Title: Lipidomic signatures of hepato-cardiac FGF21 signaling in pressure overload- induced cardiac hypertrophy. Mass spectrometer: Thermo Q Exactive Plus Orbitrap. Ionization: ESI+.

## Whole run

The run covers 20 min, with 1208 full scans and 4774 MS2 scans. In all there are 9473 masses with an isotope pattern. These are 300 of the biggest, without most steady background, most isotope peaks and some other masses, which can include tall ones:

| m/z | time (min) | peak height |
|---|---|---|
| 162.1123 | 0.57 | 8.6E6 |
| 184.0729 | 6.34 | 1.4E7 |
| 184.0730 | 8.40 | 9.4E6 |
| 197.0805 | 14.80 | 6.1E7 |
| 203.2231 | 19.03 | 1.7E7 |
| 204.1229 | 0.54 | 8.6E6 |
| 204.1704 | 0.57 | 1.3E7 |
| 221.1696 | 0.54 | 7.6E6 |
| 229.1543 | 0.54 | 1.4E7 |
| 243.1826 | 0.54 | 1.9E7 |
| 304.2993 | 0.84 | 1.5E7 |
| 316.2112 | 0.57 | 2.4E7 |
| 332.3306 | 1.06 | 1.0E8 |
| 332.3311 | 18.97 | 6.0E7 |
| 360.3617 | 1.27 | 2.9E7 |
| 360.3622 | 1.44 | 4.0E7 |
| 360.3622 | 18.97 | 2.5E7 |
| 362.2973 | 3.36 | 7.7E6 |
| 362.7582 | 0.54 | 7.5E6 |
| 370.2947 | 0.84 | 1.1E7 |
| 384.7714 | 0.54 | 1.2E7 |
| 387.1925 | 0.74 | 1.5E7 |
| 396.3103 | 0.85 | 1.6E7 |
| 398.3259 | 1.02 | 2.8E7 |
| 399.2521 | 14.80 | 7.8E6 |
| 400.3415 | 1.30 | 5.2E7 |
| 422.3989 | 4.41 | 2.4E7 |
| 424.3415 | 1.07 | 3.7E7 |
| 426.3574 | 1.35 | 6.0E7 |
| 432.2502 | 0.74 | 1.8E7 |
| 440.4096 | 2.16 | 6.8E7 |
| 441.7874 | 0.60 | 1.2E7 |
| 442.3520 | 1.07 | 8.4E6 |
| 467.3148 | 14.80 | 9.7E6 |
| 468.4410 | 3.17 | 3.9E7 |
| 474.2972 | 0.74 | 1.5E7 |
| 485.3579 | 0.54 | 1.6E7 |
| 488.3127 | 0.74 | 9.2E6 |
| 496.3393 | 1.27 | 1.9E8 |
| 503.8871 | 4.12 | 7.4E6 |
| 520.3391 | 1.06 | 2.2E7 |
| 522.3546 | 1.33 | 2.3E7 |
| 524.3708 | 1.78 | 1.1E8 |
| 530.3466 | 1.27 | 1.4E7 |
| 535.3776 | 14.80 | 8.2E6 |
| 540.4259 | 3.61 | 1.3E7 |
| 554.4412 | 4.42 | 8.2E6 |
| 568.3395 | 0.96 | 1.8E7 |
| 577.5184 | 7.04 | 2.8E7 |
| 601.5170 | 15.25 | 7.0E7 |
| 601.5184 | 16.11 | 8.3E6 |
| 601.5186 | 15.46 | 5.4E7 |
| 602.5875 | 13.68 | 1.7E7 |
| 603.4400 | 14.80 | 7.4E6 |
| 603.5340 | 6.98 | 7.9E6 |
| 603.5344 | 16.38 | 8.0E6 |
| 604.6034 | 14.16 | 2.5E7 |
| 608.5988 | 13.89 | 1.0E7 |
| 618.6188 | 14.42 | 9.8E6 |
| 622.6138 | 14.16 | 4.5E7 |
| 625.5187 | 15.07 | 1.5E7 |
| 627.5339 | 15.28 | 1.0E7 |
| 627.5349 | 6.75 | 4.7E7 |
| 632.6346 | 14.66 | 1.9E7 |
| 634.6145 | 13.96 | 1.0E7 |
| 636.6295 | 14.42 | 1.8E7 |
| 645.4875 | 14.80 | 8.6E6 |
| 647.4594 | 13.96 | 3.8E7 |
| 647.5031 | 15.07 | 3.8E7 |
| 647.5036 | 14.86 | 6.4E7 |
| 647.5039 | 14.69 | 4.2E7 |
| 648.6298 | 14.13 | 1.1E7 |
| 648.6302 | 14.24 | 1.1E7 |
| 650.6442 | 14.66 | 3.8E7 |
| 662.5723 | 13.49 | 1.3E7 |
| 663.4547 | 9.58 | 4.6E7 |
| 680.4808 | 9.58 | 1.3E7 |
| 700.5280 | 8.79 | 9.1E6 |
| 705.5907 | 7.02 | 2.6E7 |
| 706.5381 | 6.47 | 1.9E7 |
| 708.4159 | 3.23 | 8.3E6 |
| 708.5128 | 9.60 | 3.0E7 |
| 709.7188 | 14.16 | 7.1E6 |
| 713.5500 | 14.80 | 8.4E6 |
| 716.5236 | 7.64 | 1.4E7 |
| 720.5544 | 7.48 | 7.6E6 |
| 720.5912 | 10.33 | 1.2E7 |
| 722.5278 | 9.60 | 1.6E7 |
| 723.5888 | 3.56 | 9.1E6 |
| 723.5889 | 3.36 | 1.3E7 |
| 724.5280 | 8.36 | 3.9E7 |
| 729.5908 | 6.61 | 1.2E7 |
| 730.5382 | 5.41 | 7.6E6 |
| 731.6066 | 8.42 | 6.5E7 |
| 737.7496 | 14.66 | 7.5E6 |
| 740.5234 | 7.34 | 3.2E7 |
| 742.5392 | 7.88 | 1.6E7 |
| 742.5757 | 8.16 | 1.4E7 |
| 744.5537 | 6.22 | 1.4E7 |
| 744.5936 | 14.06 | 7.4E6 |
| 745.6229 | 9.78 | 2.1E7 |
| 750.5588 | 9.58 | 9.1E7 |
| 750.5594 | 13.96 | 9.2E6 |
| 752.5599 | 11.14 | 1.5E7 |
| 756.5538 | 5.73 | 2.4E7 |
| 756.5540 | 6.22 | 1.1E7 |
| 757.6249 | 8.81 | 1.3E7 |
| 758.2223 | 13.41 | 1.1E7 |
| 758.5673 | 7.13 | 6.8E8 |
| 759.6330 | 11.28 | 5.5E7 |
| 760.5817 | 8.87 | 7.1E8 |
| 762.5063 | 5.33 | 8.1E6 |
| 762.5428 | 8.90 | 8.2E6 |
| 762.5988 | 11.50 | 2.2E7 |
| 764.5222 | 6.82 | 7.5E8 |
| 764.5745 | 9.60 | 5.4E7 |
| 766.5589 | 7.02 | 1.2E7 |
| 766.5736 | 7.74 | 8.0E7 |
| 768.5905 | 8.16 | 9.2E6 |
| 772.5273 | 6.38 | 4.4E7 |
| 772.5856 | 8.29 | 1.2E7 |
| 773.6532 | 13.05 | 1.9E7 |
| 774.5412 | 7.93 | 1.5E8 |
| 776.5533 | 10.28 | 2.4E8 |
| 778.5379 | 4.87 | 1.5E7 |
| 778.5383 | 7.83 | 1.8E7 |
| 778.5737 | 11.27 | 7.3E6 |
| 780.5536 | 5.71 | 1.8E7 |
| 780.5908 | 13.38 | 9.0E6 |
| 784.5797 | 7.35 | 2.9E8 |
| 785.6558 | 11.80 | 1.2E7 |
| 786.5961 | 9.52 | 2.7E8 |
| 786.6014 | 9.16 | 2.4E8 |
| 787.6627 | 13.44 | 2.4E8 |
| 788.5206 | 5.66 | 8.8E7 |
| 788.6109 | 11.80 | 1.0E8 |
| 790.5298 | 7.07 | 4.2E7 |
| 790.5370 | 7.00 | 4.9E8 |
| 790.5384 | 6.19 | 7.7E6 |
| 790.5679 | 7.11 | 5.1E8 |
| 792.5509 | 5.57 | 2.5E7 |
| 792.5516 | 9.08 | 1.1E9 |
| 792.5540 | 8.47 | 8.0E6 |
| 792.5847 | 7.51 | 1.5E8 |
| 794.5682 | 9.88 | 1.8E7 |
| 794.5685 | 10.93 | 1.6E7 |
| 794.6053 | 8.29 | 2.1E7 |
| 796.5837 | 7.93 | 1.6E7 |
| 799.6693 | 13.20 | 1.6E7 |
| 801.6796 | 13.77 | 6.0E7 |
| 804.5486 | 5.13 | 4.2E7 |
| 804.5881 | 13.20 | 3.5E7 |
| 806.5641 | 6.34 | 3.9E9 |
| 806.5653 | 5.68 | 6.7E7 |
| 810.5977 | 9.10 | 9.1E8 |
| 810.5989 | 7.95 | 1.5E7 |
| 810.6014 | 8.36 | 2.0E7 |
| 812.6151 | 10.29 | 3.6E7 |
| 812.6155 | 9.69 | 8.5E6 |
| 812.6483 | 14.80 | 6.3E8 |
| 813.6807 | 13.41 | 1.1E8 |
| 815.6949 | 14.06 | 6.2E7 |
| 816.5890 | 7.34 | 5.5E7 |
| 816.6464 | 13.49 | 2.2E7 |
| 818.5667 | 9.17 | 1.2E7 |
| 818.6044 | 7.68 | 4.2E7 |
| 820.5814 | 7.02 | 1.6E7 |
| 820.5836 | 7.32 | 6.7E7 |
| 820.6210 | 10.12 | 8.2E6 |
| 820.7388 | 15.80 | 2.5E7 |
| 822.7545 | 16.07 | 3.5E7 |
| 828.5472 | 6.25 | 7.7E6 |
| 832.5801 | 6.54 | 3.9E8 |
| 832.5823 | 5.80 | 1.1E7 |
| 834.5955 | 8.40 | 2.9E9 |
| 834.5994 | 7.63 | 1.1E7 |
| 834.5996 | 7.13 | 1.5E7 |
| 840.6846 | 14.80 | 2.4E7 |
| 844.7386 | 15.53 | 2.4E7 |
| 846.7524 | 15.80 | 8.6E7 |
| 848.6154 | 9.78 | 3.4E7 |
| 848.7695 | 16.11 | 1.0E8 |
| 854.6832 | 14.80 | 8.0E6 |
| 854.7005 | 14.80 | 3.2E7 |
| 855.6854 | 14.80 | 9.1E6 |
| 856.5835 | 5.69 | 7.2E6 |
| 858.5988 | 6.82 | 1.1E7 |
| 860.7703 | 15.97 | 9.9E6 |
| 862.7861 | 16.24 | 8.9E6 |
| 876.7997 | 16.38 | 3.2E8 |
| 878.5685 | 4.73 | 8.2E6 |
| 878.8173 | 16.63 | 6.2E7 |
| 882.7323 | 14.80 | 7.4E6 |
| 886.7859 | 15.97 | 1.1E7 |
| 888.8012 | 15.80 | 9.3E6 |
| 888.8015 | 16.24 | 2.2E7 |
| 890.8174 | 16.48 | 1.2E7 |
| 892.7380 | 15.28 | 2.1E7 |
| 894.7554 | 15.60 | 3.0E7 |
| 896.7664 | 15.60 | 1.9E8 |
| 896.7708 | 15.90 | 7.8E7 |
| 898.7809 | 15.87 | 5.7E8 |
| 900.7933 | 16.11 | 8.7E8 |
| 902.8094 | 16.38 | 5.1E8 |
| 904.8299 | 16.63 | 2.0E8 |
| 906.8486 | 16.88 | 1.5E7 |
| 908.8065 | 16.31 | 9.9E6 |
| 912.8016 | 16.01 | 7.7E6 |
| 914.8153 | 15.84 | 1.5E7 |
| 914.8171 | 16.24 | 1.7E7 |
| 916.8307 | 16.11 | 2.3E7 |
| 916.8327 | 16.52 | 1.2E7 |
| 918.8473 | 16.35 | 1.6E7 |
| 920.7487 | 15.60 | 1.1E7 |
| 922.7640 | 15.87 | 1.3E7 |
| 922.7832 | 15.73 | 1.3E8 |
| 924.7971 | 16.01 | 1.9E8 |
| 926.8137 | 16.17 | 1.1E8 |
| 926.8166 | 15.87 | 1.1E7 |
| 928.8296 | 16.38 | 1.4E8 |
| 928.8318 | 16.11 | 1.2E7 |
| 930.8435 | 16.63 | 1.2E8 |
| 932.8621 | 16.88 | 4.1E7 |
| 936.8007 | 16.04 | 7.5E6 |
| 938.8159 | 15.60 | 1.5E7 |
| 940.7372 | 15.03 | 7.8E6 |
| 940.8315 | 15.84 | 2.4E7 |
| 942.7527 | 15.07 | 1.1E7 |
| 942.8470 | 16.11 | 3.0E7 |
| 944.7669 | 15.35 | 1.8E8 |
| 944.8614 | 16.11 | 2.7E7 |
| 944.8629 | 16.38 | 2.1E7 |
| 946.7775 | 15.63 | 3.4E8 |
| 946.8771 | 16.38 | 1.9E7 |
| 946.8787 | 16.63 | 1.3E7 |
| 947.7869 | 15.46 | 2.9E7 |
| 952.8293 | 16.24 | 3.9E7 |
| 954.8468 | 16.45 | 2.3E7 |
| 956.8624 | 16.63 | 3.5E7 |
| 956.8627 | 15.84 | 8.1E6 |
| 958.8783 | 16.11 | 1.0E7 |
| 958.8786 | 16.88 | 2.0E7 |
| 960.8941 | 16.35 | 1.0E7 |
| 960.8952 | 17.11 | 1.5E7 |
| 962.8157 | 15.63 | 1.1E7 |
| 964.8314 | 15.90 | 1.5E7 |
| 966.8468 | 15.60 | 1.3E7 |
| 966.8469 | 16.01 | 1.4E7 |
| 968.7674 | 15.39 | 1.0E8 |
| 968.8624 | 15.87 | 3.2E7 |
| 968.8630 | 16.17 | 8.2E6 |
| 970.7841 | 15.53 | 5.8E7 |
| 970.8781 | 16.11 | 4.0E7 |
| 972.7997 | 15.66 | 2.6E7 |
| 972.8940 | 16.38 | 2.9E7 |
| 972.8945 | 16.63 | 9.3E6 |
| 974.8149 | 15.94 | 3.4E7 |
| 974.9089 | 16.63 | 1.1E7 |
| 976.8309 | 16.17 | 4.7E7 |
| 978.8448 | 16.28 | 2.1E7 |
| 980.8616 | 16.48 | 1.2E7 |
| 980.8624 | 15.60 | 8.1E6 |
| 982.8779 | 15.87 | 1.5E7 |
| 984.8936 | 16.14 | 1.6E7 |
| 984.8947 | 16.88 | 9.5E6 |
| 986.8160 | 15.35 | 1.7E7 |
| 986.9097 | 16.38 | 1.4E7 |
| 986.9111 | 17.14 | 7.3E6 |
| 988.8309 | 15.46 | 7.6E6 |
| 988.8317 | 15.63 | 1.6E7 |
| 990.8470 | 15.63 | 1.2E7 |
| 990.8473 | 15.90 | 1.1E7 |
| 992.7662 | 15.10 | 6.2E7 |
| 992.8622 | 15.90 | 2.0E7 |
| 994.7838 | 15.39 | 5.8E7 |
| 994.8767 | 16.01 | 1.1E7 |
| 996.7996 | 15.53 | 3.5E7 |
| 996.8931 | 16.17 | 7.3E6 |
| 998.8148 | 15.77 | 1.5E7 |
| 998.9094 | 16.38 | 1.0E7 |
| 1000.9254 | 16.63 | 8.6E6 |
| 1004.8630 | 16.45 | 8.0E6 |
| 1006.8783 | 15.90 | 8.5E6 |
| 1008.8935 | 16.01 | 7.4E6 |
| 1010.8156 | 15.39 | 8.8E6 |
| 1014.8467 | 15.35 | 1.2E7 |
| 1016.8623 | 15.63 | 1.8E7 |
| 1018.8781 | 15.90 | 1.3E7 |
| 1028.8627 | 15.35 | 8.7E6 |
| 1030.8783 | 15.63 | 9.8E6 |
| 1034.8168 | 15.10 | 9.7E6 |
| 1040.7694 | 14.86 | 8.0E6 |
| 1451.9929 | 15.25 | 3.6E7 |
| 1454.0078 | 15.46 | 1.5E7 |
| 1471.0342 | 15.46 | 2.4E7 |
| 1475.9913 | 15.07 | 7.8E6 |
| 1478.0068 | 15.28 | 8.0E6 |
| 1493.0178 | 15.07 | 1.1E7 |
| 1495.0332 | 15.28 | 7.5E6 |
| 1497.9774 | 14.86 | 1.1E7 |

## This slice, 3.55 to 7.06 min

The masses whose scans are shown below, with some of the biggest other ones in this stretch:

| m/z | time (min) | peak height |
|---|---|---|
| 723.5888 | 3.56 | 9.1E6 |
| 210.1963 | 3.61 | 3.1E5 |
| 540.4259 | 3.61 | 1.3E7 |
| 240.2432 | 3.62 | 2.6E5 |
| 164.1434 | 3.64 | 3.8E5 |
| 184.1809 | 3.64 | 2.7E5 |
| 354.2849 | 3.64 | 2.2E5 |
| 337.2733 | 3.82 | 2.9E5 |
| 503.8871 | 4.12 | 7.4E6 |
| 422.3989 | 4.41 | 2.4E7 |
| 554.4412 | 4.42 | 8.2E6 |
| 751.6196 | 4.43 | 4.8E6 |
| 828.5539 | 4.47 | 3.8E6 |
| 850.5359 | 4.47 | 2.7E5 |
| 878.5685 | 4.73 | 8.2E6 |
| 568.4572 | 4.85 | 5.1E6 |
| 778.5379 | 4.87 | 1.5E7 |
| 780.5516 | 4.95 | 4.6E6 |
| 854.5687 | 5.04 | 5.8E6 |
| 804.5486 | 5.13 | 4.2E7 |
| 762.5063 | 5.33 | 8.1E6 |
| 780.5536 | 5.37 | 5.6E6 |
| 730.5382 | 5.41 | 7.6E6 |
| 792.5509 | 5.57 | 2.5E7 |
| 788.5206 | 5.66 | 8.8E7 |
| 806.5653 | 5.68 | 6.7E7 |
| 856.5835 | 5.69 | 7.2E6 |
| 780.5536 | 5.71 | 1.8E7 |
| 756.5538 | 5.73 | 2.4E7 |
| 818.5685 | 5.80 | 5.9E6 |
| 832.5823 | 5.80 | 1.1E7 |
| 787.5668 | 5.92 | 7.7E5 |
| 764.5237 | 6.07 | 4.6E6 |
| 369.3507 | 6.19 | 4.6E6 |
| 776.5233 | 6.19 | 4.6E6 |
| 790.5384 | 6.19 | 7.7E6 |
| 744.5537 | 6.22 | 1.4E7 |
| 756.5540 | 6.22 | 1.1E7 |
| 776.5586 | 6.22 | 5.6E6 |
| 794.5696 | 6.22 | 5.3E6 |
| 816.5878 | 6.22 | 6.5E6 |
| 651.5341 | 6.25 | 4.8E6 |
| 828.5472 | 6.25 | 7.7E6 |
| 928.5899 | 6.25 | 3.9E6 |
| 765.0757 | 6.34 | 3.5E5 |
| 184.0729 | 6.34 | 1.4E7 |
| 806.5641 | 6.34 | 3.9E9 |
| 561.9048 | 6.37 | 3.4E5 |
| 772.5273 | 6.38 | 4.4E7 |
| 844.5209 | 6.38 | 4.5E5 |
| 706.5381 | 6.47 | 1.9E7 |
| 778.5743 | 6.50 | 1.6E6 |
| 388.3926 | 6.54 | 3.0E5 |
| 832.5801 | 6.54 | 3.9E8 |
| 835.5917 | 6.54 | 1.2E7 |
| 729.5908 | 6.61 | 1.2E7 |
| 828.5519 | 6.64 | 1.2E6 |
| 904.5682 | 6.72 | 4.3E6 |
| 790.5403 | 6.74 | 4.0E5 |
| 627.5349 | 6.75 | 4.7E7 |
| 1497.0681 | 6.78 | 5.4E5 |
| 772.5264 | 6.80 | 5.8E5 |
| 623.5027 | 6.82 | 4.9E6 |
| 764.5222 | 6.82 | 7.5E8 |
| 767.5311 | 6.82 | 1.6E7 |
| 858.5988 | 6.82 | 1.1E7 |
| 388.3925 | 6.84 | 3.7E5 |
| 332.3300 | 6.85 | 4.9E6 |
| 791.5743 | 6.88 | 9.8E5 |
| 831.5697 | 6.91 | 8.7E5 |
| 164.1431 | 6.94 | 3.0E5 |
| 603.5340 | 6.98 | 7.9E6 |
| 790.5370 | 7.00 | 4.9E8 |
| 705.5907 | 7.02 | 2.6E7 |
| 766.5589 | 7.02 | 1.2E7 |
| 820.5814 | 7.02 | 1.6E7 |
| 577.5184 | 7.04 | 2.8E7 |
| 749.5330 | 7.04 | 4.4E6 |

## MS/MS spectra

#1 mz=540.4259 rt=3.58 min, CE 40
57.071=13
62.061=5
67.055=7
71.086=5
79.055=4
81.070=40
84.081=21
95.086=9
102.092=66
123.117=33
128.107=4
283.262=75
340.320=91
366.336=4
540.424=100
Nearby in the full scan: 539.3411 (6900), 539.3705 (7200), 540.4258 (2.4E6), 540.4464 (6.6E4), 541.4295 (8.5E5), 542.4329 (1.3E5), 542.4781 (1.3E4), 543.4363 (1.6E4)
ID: Ion C31H58NO6+, likely [M+H]+ of C31H57NO6; structure open. Likely class: Fatty Acyls.
Assigned peaks: 540.424: precursor; 366.336: C23H44NO2+; 340.320: C21H42NO2+; 128.107: C7H14NO+; 123.117: C9H15+; 102.092: C5H12NO+; 95.086: C7H11+; 84.081: C5H10N+; 81.070: C6H9+; 79.055: C6H7+; 71.086: C5H11+; 67.055: C5H7+; 62.061: C2H8NO+; 57.071: C4H9+
Possible structures for C31H57NO6 [M+H]+ (probability): CCCCCCCCCCCCCCCC(=O)OCCN1C(C)(C)CC(OC(=O)CCC(=O)O)CC1(C)C (in silico), p=23%; not listed, p=77%

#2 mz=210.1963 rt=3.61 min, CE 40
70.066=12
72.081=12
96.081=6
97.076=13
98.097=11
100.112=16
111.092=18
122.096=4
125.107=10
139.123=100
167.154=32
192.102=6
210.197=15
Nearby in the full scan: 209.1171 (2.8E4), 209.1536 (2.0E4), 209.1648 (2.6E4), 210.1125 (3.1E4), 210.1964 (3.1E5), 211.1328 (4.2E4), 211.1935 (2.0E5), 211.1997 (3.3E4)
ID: Ion formula C12H24N3+; adduct and structure open.
Assigned peaks: 210.197: precursor; 167.154: C10H19N2+ (loss of C2H5N); 139.123: C8H15N2+ (loss of C4H9N); 125.107: C7H13N2+ (loss of C5H11N); 122.096: C8H12N+ (loss of C4H12N2); 111.092: C6H11N2+ (loss of C6H13N); 100.112: C6H14N+; 98.097: C6H12N+; 97.076: C5H9N2+; 96.081: C6H10N+; 72.081: C4H10N+; 70.066: C4H8N+

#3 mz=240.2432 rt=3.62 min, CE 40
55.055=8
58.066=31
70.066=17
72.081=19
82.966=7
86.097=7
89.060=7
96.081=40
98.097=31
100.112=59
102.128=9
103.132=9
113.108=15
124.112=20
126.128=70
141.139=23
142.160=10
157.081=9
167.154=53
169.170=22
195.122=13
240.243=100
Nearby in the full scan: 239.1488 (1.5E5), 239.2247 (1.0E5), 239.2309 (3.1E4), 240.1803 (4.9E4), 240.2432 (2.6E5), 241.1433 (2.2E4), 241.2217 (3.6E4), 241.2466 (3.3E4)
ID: Ion formula C14H30N3+; adduct and structure open.
Assigned peaks: 240.243: precursor; 169.170: C10H21N2+ (loss of C4H9N); 167.154: C10H19N2+ (loss of C4H11N); 142.160: C9H20N+ (loss of C5H10N2); 141.139: C8H17N2+ (loss of C6H13N); 126.128: C8H16N+; 124.112: C8H14N+; 113.108: C6H13N2+; 102.128: C6H16N+; 100.112: C6H14N+; 98.097: C6H12N+; 96.081: C6H10N+; 86.097: C5H12N+; 72.081: C4H10N+; 70.066: C4H8N+; 58.066: C3H8N+; 55.055: C4H7+

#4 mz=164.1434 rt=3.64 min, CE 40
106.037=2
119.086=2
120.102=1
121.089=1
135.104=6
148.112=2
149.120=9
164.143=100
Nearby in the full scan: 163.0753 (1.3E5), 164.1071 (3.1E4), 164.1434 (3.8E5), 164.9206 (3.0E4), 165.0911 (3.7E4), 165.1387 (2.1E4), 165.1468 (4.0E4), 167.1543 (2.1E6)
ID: Ion C11H18N+, likely [M+H]+ of C11H17N; structure open.
Assigned peaks: 164.143: precursor; 149.120: C10H15N+•; 135.104: C9H13N+•; 121.089: C8H11N+•; 119.086: C9H11+ (loss of C2H7N)

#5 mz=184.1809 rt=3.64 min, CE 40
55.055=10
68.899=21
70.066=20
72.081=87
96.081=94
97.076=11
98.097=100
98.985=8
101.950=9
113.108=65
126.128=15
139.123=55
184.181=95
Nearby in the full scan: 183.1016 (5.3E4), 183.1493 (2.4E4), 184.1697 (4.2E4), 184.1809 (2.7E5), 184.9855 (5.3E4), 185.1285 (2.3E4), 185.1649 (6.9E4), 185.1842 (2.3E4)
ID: Ion formula C10H22N3+; adduct and structure open.
Assigned peaks: 184.181: precursor; 139.123: C8H15N2+ (loss of C2H7N); 126.128: C8H16N+ (loss of C2H6N2); 113.108: C6H13N2+ (loss of C4H9N); 98.097: C6H12N+ (loss of C4H10N2); 97.076: C5H9N2+ (loss of C5H13N); 96.081: C6H10N+ (loss of C4H12N2); 72.081: C4H10N+; 70.066: C4H8N+; 55.055: C4H7+
Possible structures for C10H21N3 [M+H]+ (probability): N'-(3,4,5,6-tetrahydro-2H-azepin-7-yl)butane-1,4-diamine, NCCCCNC1=NCCCCC1, p=21%; not listed, p=79%

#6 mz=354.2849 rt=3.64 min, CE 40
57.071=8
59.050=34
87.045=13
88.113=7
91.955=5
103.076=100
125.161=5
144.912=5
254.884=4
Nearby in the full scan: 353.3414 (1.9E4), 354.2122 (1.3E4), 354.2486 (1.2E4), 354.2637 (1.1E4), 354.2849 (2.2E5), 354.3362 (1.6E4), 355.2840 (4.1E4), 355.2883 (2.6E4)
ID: Ion C17H40NO6+, likely [M+NH4]+ of C17H36O6; structure open. Likely class: Organooxygen compounds.
Assigned peaks: 103.076: C5H11O2+; 87.045: C4H7O2+; 59.050: C3H7O+; 57.071: C4H9+
Possible structures for C17H36O6 [M+NH4]+ (probability): CCCCOCCOCCOCOCCOCCOCCCC, p=28%; not listed, p=72%

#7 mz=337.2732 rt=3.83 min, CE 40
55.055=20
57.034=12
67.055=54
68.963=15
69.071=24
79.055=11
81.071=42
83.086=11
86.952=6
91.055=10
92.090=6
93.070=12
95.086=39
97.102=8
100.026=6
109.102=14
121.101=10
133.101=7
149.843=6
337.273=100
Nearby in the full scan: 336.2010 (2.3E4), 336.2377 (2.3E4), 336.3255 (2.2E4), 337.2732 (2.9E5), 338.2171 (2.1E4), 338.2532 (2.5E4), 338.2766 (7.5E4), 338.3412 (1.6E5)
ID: Ion formula C21H37O3+; adduct and structure open.
Assigned peaks: 337.273: precursor; 133.101: C10H13+; 121.101: C9H13+; 109.102: C8H13+; 97.102: C7H13+; 95.086: C7H11+; 93.070: C7H9+; 91.055: C7H7+; 83.086: C6H11+; 81.071: C6H9+; 79.055: C6H7+; 69.071: C5H9+; 67.055: C5H7+; 57.034: C3H5O+; 55.055: C4H7+

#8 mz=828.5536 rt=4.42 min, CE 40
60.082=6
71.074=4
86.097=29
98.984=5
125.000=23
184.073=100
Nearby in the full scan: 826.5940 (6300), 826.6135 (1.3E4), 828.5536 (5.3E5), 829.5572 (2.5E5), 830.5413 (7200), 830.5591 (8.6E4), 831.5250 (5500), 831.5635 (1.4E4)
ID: PC 40:9, C48H78NO8P, [M+H]+; phosphatidylcholine by its class-specific fragments.
Assigned peaks: 184.073: C5H15NO4P+; 125.000: C2H6O4P+; 98.984: H4O4P+; 86.097: C5H12N+; 60.082: C3H10N+

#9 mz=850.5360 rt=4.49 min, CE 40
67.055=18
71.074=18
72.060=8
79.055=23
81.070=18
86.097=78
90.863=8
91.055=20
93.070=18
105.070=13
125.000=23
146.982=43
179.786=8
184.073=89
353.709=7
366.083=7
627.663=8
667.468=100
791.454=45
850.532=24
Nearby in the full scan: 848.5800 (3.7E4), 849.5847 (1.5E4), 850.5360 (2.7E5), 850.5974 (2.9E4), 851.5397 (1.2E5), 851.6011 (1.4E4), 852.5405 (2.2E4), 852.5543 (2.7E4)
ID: Elutes with scan 8, and together they fit one molecule, C48H78NO8P, as [M+H]+ there and [M+Na]+ here. That would make the ion C48H78NNaO8P+.
Assigned peaks: 850.532: precursor; 146.982: C2H5NaO4P+; 105.070: C8H9+; 93.070: C7H9+; 91.055: C7H7+; 86.097: C5H12N+; 81.070: C6H9+; 79.055: C6H7+; 67.055: C5H7+

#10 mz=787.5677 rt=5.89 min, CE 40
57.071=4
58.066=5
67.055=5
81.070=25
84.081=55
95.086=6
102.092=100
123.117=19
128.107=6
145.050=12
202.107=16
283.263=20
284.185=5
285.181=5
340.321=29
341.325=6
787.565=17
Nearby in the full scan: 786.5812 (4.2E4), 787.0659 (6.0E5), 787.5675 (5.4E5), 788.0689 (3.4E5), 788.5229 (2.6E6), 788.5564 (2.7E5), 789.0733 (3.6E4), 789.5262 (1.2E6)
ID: Low-mass fragments fit 123.117 C9H15+, 95.086 C7H11+, 84.081 C5H10N+, 81.070 C6H9+, 67.055 C5H7+. Commonly read as 84.081 (lysine or pipecolate immonium), though other structures fit. No confident formula. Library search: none.

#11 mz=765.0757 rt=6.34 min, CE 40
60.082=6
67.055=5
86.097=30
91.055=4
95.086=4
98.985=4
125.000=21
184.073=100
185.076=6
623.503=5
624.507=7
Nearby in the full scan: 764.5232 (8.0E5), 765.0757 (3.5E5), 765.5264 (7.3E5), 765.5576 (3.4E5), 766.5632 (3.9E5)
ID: Low-mass fragments fit 86.097 C5H12N+, 67.055 C5H7+, 60.082 C3H10N+. No confident formula. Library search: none. The spectrum may be mixed.

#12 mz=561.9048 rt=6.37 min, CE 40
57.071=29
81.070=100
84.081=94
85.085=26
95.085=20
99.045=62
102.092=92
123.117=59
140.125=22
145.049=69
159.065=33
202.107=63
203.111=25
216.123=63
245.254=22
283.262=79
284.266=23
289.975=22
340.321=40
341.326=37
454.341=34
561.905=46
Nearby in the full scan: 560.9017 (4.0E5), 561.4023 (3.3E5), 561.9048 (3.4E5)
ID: Low-mass fragments fit 123.117 C9H15+, 99.045 C5H7O2+, 95.085 C7H11+, 84.081 C5H10N+, 81.070 C6H9+, 57.071 C4H9+. Commonly read as 84.081 (lysine or pipecolate immonium), though other structures fit. No confident formula. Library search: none.

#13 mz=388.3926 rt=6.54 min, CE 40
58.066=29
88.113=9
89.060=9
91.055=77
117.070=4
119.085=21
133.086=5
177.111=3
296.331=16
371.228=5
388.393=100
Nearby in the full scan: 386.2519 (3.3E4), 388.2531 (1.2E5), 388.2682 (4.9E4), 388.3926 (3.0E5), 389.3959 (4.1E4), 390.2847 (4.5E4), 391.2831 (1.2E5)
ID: Likely N-Benzyldimethylstearyl ammonium, CCCCCCCCCCCCCCCCCC[N+](C)(C)Cc1ccccc1 or a close isomer (C27H50N, [M]+). Likely class: Benzene and substituted derivatives.
Assigned peaks: 388.393: precursor; 296.331: C20H42N+ (loss of C7H8); 119.085: C9H11+; 117.070: C9H9+; 91.055: C7H7+; 88.113: C5H14N+; 58.066: C3H8N+

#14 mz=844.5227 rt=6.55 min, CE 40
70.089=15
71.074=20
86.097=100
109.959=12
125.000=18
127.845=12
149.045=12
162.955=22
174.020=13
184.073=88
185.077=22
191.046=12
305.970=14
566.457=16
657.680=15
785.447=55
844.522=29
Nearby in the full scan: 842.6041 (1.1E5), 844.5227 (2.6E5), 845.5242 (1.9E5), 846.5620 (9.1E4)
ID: Likely the lipid PC 38:6 (C46H80NO8P, [M+K]+). Another ion of the same compound would help confirm this.
Assigned peaks: 844.522: precursor; 305.970: C11H8KO6P+•; 162.955: C2H5KO4P+; 149.045: C5H9O5+; 86.097: C5H12N+

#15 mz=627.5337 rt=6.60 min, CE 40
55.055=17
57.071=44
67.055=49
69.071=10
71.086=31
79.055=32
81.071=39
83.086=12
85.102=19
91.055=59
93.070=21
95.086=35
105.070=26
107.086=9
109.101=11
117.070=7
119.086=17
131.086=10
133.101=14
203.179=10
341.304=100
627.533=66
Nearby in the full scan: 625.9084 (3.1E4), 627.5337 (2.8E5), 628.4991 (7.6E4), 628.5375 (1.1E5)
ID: Best ion formula, uncertain: C41H71O4+.
Assigned peaks: 627.533: precursor; 341.304: C21H41O3+; 203.179: C15H23+; 133.101: C10H13+; 131.086: C10H11+; 119.086: C9H11+; 117.070: C9H9+; 109.101: C8H13+; 107.086: C8H11+; 105.070: C8H9+; 95.086: C7H11+; 93.070: C7H9+; 91.055: C7H7+; 85.102: C6H13+; 83.086: C6H11+; 81.071: C6H9+; 79.055: C6H7+; 71.086: C5H11+; 69.071: C5H9+; 67.055: C5H7+; 57.071: C4H9+; 55.055: C4H7+

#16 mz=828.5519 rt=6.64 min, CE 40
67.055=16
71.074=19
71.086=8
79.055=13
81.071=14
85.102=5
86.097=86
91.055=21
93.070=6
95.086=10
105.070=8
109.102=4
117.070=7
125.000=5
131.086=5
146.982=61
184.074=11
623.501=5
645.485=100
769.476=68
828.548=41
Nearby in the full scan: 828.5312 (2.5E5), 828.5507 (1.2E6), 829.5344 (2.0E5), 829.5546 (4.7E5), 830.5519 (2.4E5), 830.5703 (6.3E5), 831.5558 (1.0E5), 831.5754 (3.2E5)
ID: Ion C46H80NNaO8P+, likely [M+Na]+ of C46H80NO8P; structure open.
Assigned peaks: 828.548: precursor; 146.982: C2H5NaO4P+; 131.086: C10H11+; 117.070: C9H9+; 109.102: C8H13+; 105.070: C8H9+; 95.086: C7H11+; 93.070: C7H9+; 91.055: C7H7+; 86.097: C5H12N+; 85.102: C6H13+; 81.071: C6H9+; 79.055: C6H7+; 71.086: C5H11+; 67.055: C5H7+

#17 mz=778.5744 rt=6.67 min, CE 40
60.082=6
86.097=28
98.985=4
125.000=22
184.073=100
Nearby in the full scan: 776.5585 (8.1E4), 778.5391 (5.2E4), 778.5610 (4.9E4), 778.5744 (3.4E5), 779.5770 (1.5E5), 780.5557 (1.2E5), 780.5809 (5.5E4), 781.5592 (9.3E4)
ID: Best ion formula, uncertain: C45H81NO7P+.
Assigned peaks: 184.073: C5H15NO4P+; 125.000: C2H6O4P+; 98.985: H4O4P+; 86.097: C5H12N+; 60.082: C3H10N+

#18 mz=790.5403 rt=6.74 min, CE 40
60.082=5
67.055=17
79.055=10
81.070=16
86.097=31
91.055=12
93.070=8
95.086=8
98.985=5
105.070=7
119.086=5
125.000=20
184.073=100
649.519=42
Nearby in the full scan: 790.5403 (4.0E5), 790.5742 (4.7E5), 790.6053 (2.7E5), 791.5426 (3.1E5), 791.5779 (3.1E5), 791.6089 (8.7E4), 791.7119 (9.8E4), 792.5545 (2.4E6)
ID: Best ion formula, uncertain: C45H77NO8P+. The spectrum may be mixed.
Assigned peaks: 184.073: C5H15NO4P+; 125.000: C2H6O4P+; 119.086: C9H11+; 105.070: C8H9+; 98.985: H4O4P+; 95.086: C7H11+; 93.070: C7H9+; 91.055: C7H7+; 86.097: C5H12N+; 81.070: C6H9+; 79.055: C6H7+; 67.055: C5H7+; 60.082: C3H10N+

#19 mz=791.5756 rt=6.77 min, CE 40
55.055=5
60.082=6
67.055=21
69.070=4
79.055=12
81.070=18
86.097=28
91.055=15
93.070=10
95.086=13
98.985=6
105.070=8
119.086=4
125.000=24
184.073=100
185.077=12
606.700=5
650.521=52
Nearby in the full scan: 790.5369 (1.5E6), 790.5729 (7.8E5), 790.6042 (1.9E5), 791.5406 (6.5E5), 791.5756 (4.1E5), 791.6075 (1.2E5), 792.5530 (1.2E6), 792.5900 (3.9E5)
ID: Likely the lipid PC O-38:7 (C46H80NO7P, [M+H]+). What was isolated is the M+1 isotope of that ion. The spectrum may be mixed.

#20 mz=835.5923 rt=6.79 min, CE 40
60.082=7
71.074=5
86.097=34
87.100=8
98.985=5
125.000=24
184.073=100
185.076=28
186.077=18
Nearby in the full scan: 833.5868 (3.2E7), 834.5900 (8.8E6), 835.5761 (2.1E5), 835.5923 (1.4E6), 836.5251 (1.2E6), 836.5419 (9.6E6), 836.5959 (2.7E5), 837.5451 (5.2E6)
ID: Best ion formula, uncertain: C47H84N2O8P+.
Assigned peaks: 184.073: C5H15NO4P+; 125.000: C2H6O4P+; 98.985: H4O4P+; 86.097: C5H12N+; 60.082: C3H10N+

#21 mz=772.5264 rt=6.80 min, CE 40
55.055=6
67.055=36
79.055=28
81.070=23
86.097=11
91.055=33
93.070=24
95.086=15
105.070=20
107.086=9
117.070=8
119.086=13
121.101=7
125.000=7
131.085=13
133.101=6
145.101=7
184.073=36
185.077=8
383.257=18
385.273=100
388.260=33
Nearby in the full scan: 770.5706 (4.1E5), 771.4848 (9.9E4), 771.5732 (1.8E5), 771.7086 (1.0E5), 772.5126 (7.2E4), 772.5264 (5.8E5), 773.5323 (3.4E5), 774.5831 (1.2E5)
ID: Ion C45H75NO7P+, likely [M+H]+ of C45H74NO7P; structure open. Likely class: Glycerophospholipids. This scan alone may not settle the call.
Assigned peaks: 385.273: C18H42O6P+; 383.257: C18H40O6P+; 184.073: C5H15NO4P+; 145.101: C11H13+; 133.101: C10H13+; 131.085: C10H11+; 125.000: C2H6O4P+; 121.101: C9H13+; 119.086: C9H11+; 117.070: C9H9+; 107.086: C8H11+; 105.070: C8H9+; 95.086: C7H11+; 93.070: C7H9+; 91.055: C7H7+; 86.097: C5H12N+; 81.070: C6H9+; 79.055: C6H7+; 67.055: C5H7+; 55.055: C4H7+

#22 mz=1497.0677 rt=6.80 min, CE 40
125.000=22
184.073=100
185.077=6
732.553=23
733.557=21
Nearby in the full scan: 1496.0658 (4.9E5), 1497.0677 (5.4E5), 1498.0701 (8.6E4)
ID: Likely the lipid PE 36:4 (C41H74NO8P, [2M+NH4]+). Another ion of the same compound would help confirm this.
Assigned peaks: 125.000: C2H6O4P+

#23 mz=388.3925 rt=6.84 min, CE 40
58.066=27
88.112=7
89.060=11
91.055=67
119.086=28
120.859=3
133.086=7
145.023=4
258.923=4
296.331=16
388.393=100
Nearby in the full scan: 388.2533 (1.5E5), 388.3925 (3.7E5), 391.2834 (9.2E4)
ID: Likely N-Benzyldimethylstearyl ammonium, CCCCCCCCCCCCCCCCCC[N+](C)(C)Cc1ccccc1 or a close isomer (C27H50N, [M]+). Likely class: Benzene and substituted derivatives.
Assigned peaks: 388.393: precursor; 296.331: C20H42N+ (loss of C7H8); 119.086: C9H11+; 91.055: C7H7+; 88.112: C5H14N+; 58.066: C3H8N+

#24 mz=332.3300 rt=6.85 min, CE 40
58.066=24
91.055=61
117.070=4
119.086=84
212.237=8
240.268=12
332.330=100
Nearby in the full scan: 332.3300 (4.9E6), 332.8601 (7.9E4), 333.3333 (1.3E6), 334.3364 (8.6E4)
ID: Best ion formula, uncertain: C23H42N+.
Assigned peaks: 332.330: precursor; 240.268: C16H34N+ (loss of C7H8); 119.086: C9H11+; 117.070: C9H9+; 91.055: C7H7+; 58.066: C3H8N+
Possible structures for C23H42N [M]+ (probability): dodecyl-[(4-ethylphenyl)methyl]-dimethylazanium, CCCCCCCCCCCC[N+](C)(C)Cc1ccc(CC)cc1, p=27%; Benzyl-dimethyl-tetradecylammonium, CCCCCCCCCCCCCC[N+](C)(C)Cc1ccccc1, p=8%; dodecyl-dimethyl-(1-phenylpropan-2-yl)azanium, CCCCCCCCCCCC[N+](C)(C)C(C)Cc1ccccc1, p=6%; not listed, p=59%

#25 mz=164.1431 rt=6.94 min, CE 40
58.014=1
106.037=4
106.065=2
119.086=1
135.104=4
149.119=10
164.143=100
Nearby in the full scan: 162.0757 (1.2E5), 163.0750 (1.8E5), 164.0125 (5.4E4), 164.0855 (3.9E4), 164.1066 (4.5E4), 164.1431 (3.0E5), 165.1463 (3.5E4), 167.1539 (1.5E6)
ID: Ion C11H18N+, likely [M+H]+ of C11H17N; structure open. This scan alone may not settle the call.
Assigned peaks: 164.143: precursor; 149.119: C10H15N+•; 135.104: C9H13N+•; 119.086: C9H11+ (loss of C2H7N); 106.065: C7H8N+ (loss of C4H10)
Possible structures for C11H17N [M+H]+ (probability): 1-ethyl-3,4,7,8-tetrahydro-2H-quinoline, CCN1CCCC2=C1CCC=C2, p=22%; 3,5-diethyl-1-methyl-4-methylidenepyridine, C=C1C(CC)=CN(C)C=C1CC, p=11%; 2,4,6-triethylpyridine, CCc1cc(CC)nc(CC)c1, p=6%; not listed, p=61%

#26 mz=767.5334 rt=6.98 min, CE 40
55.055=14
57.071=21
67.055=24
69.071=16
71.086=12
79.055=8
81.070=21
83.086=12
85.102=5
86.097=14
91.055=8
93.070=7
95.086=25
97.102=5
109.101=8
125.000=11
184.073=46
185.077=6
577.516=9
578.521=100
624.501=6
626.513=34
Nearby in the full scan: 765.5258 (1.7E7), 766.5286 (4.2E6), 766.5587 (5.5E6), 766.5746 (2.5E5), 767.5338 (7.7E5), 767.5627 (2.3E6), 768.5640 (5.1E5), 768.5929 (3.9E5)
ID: Low-mass fragments fit 109.101 C8H13+, 97.102 C7H13+, 95.086 C7H11+, 93.070 C7H9+, 91.055 C7H7+, 86.097 C5H12N+, 85.102 C6H13+, 83.086 C6H11+, 81.070 C6H9+, 79.055 C6H7+, 71.086 C5H11+, 69.071 C5H9+, 67.055 C5H7+, 57.071 C4H9+, 55.055 C4H7+. No confident formula. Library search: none. The spectrum may be mixed.

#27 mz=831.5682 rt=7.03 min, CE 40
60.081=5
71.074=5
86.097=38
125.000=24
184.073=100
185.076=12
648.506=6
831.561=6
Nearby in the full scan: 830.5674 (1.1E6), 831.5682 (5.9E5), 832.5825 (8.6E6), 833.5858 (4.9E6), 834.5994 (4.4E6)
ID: Best ion formula, uncertain: C47H80N2O8P+. Another ion of the same compound would help confirm this.
Assigned peaks: 831.561: precursor; 184.073: C5H15NO4P+; 125.000: C2H6O4P+; 86.097: C5H12N+; 60.081: C3H10N+

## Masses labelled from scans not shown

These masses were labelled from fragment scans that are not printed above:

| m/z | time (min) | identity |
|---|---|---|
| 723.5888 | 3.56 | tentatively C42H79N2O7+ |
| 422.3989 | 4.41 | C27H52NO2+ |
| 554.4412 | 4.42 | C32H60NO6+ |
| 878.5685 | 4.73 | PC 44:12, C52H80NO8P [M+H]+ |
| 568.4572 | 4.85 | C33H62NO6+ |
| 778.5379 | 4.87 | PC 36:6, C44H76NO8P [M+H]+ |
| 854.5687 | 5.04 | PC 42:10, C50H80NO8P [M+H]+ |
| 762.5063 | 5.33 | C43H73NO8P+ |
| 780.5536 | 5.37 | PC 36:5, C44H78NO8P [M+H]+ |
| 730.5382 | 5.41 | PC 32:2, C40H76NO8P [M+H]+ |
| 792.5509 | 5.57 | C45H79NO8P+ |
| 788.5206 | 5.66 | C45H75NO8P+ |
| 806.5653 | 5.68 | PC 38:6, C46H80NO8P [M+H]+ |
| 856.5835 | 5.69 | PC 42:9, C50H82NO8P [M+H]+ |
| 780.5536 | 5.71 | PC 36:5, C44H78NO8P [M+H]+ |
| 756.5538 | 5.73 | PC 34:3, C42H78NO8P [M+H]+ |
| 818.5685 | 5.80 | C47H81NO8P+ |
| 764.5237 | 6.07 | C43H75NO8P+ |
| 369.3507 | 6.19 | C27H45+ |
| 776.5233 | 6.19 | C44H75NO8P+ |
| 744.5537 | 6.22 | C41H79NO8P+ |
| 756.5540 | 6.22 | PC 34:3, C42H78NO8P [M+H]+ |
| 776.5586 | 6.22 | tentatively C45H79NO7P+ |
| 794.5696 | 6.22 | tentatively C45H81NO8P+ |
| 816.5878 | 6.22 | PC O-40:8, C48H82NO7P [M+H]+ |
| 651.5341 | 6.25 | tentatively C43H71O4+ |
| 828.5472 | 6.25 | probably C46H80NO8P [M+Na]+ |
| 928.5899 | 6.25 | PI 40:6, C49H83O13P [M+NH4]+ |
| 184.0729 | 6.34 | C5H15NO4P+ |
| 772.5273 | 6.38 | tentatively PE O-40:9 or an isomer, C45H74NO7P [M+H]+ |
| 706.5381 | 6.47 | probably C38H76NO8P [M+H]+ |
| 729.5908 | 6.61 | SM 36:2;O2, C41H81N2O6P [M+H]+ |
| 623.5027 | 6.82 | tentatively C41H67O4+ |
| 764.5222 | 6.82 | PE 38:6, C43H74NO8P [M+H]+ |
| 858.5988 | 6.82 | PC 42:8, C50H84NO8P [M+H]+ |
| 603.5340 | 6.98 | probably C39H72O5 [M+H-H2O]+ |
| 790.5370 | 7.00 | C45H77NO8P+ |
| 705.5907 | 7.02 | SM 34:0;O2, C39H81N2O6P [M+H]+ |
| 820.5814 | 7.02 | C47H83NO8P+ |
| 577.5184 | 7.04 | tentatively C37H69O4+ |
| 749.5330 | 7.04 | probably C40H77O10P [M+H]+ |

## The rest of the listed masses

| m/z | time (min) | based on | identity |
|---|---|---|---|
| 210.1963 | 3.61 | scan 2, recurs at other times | C12H24N3+ (perhaps background, or a peak's tail) |
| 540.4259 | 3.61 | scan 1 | probably C31H57NO6 [M+H]+ |
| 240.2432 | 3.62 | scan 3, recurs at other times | C14H30N3+ (perhaps background, or a peak's tail) |
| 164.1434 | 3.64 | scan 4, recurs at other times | probably C11H17N [M+H]+ (perhaps background, or a peak's tail) |
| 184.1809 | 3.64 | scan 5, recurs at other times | C10H22N3+ (perhaps background, or a peak's tail) |
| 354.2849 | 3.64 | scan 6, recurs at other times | probably C17H36O6 [M+NH4]+ (perhaps background, or a peak's tail) |
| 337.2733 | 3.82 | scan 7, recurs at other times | C21H37O3+ (perhaps background, or a peak's tail) |
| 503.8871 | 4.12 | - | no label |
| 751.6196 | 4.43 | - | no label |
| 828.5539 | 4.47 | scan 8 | PC 40:9, C48H78NO8P [M+H]+ |
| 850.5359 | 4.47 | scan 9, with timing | probably [M+Na]+ of the molecule that gives 828.5539 (PC 40:9) |
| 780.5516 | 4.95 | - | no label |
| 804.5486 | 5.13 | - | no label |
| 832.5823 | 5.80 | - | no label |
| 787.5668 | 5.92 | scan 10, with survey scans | probably an isotope peak of 787.0651 |
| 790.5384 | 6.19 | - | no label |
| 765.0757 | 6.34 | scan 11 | no label |
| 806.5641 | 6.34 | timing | probably [M+H]+ of the molecule that gives 844.5209 (likely PC 38:6) |
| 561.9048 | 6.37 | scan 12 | no label |
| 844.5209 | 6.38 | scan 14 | likely PC 38:6, C46H80NO8P [M+K]+ |
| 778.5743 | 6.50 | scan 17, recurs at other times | tentatively C45H81NO7P+ (perhaps background, or a peak's tail) |
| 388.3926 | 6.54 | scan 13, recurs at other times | likely N-Benzyldimethylstearyl ammonium or an isomer, C27H50N [M]+, usually a lab contaminant (perhaps background, or a peak's tail) |
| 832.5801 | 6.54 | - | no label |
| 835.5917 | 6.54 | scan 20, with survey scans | probably an isotope peak of 832.5801, and not the ion that its scan alone suggests |
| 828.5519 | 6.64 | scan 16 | probably C46H80NO8P [M+Na]+ |
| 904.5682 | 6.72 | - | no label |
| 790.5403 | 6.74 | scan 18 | tentatively C45H77NO8P+ (the spectrum may be mixed) |
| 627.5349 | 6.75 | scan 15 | tentatively C41H71O4+ |
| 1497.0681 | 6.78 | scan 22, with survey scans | probably an isotope peak of 1496.0641, and not the ion that its scan alone suggests |
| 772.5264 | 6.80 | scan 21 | probably C45H74NO7P [M+H]+ |
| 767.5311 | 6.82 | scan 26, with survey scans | probably an isotope peak of 764.5222 |
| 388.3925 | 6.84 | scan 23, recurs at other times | likely N-Benzyldimethylstearyl ammonium or an isomer, C27H50N [M]+, usually a lab contaminant (perhaps background, or a peak's tail) |
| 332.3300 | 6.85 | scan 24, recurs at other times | tentatively C23H42N+ (perhaps background, or a peak's tail) |
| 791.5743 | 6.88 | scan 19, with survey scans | probably an isotope peak of 790.5706 |
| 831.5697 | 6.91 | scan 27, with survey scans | probably an isotope peak of 830.5673, and not the ion that its scan alone suggests |
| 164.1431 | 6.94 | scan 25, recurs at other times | probably C11H17N [M+H]+ (perhaps background, or a peak's tail) |
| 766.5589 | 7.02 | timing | probably [M+NH4]+ of the molecule that gives 749.5330 (C40H77O10P) |

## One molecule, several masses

- At 4.47 min, 2 masses probably come from one molecule, PC 40:9 (C48H78NO8P): 828.5539 [M+H]+ and 850.5359 [M+Na]+.
- At 6.38 min, 2 masses probably come from one molecule, likely PC 38:6 (C46H80NO8P): 844.5209 [M+K]+ and 806.5641 [M+H]+.
- At 7.04 min, 2 masses probably come from one molecule, C40H77O10P: 749.5330 [M+H]+ and 766.5589 [M+NH4]+.